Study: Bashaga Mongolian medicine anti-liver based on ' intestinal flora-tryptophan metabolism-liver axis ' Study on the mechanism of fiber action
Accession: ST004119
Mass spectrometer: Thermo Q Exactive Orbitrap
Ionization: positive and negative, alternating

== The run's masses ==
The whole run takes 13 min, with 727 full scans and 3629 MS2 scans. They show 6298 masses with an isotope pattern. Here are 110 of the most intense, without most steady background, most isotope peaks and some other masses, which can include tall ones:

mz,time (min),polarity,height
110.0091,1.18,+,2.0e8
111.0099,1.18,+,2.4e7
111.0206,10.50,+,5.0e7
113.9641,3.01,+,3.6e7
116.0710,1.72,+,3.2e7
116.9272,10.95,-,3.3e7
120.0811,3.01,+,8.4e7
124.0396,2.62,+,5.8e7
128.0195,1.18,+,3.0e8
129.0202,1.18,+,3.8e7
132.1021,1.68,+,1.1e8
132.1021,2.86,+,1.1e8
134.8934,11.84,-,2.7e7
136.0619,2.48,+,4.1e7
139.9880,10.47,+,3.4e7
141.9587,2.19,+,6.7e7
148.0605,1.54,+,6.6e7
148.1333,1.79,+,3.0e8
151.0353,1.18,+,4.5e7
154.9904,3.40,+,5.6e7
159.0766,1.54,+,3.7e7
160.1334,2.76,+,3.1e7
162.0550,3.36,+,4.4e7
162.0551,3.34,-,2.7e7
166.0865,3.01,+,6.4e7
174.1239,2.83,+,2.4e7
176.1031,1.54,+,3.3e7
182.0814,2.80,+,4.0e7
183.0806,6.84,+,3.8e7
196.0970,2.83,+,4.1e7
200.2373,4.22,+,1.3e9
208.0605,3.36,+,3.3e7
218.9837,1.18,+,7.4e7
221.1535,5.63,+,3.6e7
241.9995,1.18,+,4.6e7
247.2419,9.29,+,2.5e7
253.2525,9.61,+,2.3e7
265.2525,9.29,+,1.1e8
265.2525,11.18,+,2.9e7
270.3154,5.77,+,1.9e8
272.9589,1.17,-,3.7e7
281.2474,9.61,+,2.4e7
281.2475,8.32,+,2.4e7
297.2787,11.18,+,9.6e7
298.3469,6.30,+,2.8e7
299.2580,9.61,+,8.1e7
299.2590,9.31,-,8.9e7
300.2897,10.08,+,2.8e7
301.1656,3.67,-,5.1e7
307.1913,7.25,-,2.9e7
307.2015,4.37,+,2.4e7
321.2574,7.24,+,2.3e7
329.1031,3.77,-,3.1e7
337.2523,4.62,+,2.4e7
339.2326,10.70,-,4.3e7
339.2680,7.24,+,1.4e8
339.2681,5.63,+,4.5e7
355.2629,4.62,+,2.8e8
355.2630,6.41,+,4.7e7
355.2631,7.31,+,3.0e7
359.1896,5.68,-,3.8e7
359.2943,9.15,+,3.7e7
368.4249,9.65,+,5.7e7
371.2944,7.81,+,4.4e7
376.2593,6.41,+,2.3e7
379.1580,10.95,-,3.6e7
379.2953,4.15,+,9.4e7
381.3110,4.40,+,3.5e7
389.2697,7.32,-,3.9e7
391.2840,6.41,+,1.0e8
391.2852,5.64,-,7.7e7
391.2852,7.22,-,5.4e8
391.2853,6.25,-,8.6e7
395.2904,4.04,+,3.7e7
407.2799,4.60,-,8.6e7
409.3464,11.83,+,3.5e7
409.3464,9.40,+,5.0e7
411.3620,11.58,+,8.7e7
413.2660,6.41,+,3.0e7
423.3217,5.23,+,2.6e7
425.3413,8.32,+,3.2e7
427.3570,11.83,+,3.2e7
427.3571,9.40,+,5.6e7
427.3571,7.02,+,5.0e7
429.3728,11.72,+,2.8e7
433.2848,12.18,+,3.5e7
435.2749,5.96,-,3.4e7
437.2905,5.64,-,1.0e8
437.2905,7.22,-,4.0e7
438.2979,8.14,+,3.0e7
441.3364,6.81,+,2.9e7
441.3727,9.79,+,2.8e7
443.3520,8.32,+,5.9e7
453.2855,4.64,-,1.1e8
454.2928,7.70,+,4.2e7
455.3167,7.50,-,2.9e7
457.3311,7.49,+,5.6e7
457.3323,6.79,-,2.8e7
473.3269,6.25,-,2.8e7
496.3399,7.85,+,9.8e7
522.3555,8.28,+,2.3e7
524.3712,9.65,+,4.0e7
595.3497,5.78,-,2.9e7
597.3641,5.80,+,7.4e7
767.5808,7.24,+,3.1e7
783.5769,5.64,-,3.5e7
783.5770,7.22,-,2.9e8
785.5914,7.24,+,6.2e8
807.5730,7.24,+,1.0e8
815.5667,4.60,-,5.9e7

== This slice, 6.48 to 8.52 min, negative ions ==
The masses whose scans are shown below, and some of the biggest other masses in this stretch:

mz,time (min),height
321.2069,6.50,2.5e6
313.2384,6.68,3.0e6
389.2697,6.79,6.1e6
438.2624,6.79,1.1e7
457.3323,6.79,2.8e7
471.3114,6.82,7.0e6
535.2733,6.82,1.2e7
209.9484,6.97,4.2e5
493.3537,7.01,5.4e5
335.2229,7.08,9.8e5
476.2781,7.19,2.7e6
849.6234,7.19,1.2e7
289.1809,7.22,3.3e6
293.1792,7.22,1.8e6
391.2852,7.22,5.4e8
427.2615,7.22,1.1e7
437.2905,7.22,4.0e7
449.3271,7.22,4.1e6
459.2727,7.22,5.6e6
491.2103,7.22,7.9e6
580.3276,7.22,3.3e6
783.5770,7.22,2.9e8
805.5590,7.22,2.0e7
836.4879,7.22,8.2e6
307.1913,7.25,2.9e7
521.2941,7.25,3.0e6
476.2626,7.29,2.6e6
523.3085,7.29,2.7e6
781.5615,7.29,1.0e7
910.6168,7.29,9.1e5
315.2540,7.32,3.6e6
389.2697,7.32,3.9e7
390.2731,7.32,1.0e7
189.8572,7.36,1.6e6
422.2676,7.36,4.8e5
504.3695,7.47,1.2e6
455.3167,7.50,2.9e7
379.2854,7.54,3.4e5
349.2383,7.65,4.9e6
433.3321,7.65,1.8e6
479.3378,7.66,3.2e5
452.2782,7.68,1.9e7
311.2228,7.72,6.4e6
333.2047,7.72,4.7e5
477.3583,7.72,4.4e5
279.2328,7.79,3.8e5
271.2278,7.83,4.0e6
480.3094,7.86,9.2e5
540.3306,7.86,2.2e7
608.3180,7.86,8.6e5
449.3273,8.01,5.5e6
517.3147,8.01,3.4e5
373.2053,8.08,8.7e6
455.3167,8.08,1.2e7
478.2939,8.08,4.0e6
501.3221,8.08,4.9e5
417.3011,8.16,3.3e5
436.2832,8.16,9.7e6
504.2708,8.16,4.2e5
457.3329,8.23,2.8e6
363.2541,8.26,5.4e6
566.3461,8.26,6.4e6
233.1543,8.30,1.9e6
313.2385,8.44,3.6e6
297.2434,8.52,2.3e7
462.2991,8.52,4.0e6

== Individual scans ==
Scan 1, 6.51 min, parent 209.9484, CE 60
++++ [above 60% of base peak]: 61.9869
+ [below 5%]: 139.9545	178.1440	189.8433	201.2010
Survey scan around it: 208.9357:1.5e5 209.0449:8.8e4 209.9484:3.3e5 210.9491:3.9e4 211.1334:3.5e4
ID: Reads as inorganic or metal-containing ion.

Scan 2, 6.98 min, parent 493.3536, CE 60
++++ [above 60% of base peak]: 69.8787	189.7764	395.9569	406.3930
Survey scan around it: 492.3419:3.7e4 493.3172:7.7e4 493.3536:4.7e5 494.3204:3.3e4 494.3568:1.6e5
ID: Best ion formula, uncertain: C29H49O6-. Some main peaks are unassigned, so the spectrum may be mixed.

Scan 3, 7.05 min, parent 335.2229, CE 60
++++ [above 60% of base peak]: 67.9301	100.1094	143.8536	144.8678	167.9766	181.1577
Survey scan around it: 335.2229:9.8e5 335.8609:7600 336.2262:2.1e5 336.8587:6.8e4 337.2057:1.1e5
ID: Ion formula C20H31O4-; adduct and structure open. Some main peaks are unassigned, so the spectrum may be mixed.

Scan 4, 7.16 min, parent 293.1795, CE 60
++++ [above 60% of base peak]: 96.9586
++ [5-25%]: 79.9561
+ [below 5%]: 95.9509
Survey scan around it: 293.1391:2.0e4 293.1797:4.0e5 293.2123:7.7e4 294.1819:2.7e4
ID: Best ion formula, uncertain: C14H29O4S-. This scan alone may not settle the call.

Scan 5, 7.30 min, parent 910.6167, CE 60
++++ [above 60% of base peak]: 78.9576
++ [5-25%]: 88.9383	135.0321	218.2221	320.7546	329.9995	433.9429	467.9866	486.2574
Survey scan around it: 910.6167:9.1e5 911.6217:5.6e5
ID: Best ion formula, uncertain: C50H89NO11P-. This scan alone may not settle the call.

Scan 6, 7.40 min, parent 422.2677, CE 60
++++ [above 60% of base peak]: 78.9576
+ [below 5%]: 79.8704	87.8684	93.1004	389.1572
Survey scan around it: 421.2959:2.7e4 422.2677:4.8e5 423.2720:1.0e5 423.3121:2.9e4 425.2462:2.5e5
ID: Ion formula C20H41NO6P-; adduct and structure open.

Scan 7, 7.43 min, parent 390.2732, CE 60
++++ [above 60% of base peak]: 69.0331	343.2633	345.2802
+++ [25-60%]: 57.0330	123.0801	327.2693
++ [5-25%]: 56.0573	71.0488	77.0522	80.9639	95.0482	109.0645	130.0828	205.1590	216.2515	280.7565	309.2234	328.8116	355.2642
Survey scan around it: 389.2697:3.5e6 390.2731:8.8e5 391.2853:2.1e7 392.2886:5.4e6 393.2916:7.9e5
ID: Ion formula C24H37O4-; adduct and structure open. What was isolated is the M+1 isotope of that ion.

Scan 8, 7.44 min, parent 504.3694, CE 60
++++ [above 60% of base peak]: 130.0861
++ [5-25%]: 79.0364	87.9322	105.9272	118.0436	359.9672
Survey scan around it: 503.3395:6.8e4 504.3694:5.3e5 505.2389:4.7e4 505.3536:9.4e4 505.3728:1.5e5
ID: Best ion formula, uncertain: C30H50NO5-. This scan alone may not settle the call.

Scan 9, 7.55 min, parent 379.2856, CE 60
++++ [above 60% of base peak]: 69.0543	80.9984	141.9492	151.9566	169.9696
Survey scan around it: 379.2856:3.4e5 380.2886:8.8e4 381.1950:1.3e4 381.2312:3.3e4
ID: Ion formula C23H39O4-; adduct and structure open. Some main peaks are unassigned, so the spectrum may be mixed.

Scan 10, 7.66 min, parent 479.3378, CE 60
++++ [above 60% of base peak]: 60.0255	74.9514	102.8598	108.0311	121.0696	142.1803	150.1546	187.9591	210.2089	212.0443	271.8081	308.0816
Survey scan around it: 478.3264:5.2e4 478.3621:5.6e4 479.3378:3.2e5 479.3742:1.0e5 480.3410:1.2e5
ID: Best ion formula, uncertain: C28H47O6-. This scan alone may not settle the call. Some main peaks are unassigned, so the spectrum may be mixed.

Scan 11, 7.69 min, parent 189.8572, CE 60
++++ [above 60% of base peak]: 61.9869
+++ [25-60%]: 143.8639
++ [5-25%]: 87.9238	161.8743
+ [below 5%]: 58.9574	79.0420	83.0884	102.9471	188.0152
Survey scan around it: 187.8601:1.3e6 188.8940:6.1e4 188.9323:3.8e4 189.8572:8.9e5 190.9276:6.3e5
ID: Reads as inorganic or metal-containing ion.

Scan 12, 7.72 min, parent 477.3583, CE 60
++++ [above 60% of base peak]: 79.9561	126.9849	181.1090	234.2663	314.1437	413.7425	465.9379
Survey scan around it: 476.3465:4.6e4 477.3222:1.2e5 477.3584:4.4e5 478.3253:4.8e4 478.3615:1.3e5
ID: Best ion formula, uncertain: C29H49O5-. Some main peaks are unassigned, so the spectrum may be mixed.

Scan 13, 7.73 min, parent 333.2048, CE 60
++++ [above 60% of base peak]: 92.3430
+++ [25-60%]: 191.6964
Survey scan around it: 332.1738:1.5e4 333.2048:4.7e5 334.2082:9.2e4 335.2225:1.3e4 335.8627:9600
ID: Ion formula C18H30NaO4-; adduct and structure open. Another ion of the same compound would help confirm this. Some main peaks are unassigned, so the spectrum may be mixed.

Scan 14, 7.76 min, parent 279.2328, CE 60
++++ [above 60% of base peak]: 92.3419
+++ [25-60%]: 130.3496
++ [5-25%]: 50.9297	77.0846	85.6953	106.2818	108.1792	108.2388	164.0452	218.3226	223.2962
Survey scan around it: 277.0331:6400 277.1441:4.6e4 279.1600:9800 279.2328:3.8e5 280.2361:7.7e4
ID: Best ion formula, uncertain: C18H31O2-. Some main peaks are unassigned, so the spectrum may be mixed.

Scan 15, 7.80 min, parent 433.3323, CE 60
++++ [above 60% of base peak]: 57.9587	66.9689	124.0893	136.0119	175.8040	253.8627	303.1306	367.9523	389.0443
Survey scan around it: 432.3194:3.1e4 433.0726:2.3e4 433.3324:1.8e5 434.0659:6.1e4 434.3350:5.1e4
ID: Best ion formula, uncertain: C27H45O4-. Some main peaks are unassigned, so the spectrum may be mixed.

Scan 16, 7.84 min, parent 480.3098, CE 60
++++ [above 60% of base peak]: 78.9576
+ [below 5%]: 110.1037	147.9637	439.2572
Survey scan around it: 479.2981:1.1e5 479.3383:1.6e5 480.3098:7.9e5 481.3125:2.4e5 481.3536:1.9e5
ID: Best ion formula, uncertain: C23H47NO7P-.

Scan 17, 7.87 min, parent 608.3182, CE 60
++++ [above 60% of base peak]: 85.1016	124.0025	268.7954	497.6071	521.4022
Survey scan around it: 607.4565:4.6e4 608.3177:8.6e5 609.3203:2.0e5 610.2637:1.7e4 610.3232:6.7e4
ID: Best ion formula, uncertain: C26H52NNaO11P-. Another ion of the same compound would help confirm this. Some main peaks are unassigned, so the spectrum may be mixed.

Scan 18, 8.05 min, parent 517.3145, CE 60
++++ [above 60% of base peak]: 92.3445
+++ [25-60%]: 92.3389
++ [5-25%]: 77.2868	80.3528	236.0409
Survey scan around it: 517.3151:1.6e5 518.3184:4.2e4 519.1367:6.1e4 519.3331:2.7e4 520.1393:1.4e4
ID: Best ion formula, uncertain: C28H46NaO7-. Another ion of the same compound would help confirm this. Some main peaks are unassigned, so the spectrum may be mixed.

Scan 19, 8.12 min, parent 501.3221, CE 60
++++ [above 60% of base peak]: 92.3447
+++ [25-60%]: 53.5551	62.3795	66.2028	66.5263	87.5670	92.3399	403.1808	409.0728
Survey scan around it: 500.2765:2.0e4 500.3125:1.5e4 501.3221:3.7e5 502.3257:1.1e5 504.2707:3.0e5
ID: Best ion formula, uncertain: C30H45O6-. Another ion of the same compound would help confirm this. Some main peaks are unassigned, so the spectrum may be mixed.

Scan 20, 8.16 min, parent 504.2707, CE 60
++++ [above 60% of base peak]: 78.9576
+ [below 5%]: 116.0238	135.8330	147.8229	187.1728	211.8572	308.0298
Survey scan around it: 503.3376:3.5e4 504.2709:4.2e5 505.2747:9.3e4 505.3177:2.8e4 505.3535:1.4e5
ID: Best ion formula, uncertain: C22H44NNaO8P-. Another ion of the same compound would help confirm this.

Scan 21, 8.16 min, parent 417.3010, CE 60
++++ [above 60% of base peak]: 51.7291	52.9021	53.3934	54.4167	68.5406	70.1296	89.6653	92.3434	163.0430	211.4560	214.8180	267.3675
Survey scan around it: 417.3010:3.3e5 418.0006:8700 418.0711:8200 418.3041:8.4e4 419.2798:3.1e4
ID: Best ion formula, uncertain: C26H41O4-. Some main peaks are unassigned, so the spectrum may be mixed.

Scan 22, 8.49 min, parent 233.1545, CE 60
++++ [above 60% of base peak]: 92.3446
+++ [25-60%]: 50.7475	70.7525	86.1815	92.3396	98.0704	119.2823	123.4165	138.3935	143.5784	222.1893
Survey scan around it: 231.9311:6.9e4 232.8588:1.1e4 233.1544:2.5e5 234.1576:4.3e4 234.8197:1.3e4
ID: Best ion formula, uncertain: C15H21O2-. This scan alone may not settle the call. Some main peaks are unassigned, so the spectrum may be mixed.

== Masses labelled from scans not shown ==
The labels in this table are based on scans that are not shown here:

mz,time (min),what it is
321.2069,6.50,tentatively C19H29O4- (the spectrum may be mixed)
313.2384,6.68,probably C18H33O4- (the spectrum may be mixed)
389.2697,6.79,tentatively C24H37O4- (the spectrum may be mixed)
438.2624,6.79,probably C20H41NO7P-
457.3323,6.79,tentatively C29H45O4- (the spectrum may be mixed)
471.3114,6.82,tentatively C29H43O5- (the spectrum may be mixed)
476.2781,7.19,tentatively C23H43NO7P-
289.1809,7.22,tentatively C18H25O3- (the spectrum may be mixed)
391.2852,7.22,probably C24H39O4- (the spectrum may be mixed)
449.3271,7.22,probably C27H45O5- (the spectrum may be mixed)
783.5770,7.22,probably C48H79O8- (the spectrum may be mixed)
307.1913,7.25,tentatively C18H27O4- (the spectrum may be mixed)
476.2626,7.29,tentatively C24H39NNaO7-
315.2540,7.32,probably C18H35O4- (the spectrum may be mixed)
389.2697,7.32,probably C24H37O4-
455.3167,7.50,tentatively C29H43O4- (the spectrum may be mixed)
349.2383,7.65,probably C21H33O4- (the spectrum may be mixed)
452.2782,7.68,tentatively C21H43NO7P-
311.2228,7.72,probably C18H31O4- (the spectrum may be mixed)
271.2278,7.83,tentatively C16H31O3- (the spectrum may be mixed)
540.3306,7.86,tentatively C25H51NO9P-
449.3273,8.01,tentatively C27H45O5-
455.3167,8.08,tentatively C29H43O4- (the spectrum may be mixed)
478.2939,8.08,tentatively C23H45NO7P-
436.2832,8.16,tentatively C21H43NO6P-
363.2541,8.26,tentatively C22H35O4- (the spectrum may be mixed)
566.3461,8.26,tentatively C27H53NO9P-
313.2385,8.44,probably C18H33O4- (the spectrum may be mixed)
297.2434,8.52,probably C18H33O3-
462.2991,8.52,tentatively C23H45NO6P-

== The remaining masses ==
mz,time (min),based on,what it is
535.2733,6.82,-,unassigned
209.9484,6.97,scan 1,probably an inorganic or metal-containing ion
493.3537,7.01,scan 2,tentatively C29H49O6- (the spectrum may be mixed)
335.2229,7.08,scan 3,probably C20H31O4- (the spectrum may be mixed)
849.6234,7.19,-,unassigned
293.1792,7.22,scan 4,tentatively C14H29O4S-
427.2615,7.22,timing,probably [M+Cl]- of the molecule that gives 391.2852 (C24H40O4)
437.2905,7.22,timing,probably [M+HCOO]- of the molecule that gives 391.2852 (C24H40O4)
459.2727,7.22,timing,probably [M-H+HCOONa]- of the molecule that gives 391.2852 (C24H40O4)
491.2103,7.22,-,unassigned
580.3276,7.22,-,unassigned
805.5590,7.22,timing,probably [2M+Na-2H]- of the molecule that gives 391.2852 (C24H40O4)
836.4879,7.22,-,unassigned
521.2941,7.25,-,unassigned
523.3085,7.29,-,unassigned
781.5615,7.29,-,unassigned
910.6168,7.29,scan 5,tentatively C50H89NO11P-
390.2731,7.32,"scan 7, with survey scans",probably an isotope peak of 389.2697
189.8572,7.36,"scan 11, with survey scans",probably an isotope peak of 187.8601
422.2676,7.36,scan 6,probably C20H41NO6P-
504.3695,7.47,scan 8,tentatively C30H50NO5-
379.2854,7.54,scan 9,probably C23H39O4- (the spectrum may be mixed)
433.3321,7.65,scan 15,tentatively C27H45O4- (the spectrum may be mixed)
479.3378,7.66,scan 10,tentatively C28H47O6- (the spectrum may be mixed)
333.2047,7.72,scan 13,probably C18H30NaO4- (the spectrum may be mixed)
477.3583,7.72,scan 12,tentatively C29H49O5- (the spectrum may be mixed)
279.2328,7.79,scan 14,tentatively C18H31O2- (the spectrum may be mixed)
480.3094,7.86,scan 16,tentatively C23H47NO7P-
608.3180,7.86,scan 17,tentatively C26H52NNaO11P- (the spectrum may be mixed)
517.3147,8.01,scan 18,tentatively C28H46NaO7- (the spectrum may be mixed)
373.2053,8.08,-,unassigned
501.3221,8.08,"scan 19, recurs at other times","tentatively C30H45O6- (the spectrum may be mixed) (perhaps background, or a peak's tail)"
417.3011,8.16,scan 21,tentatively C26H41O4- (the spectrum may be mixed)
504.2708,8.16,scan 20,tentatively C22H44NNaO8P-
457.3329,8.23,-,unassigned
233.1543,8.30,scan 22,tentatively C15H21O2- (the spectrum may be mixed)

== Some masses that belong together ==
- At 7.22 min, 5 masses probably come from one molecule, C24H40O4: 391.2852 [M-H]-, 437.2905 [M+HCOO]-, 427.2615 [M+Cl]-, 459.2727 [M-H+HCOONa]- and 805.5590 [2M+Na-2H]-.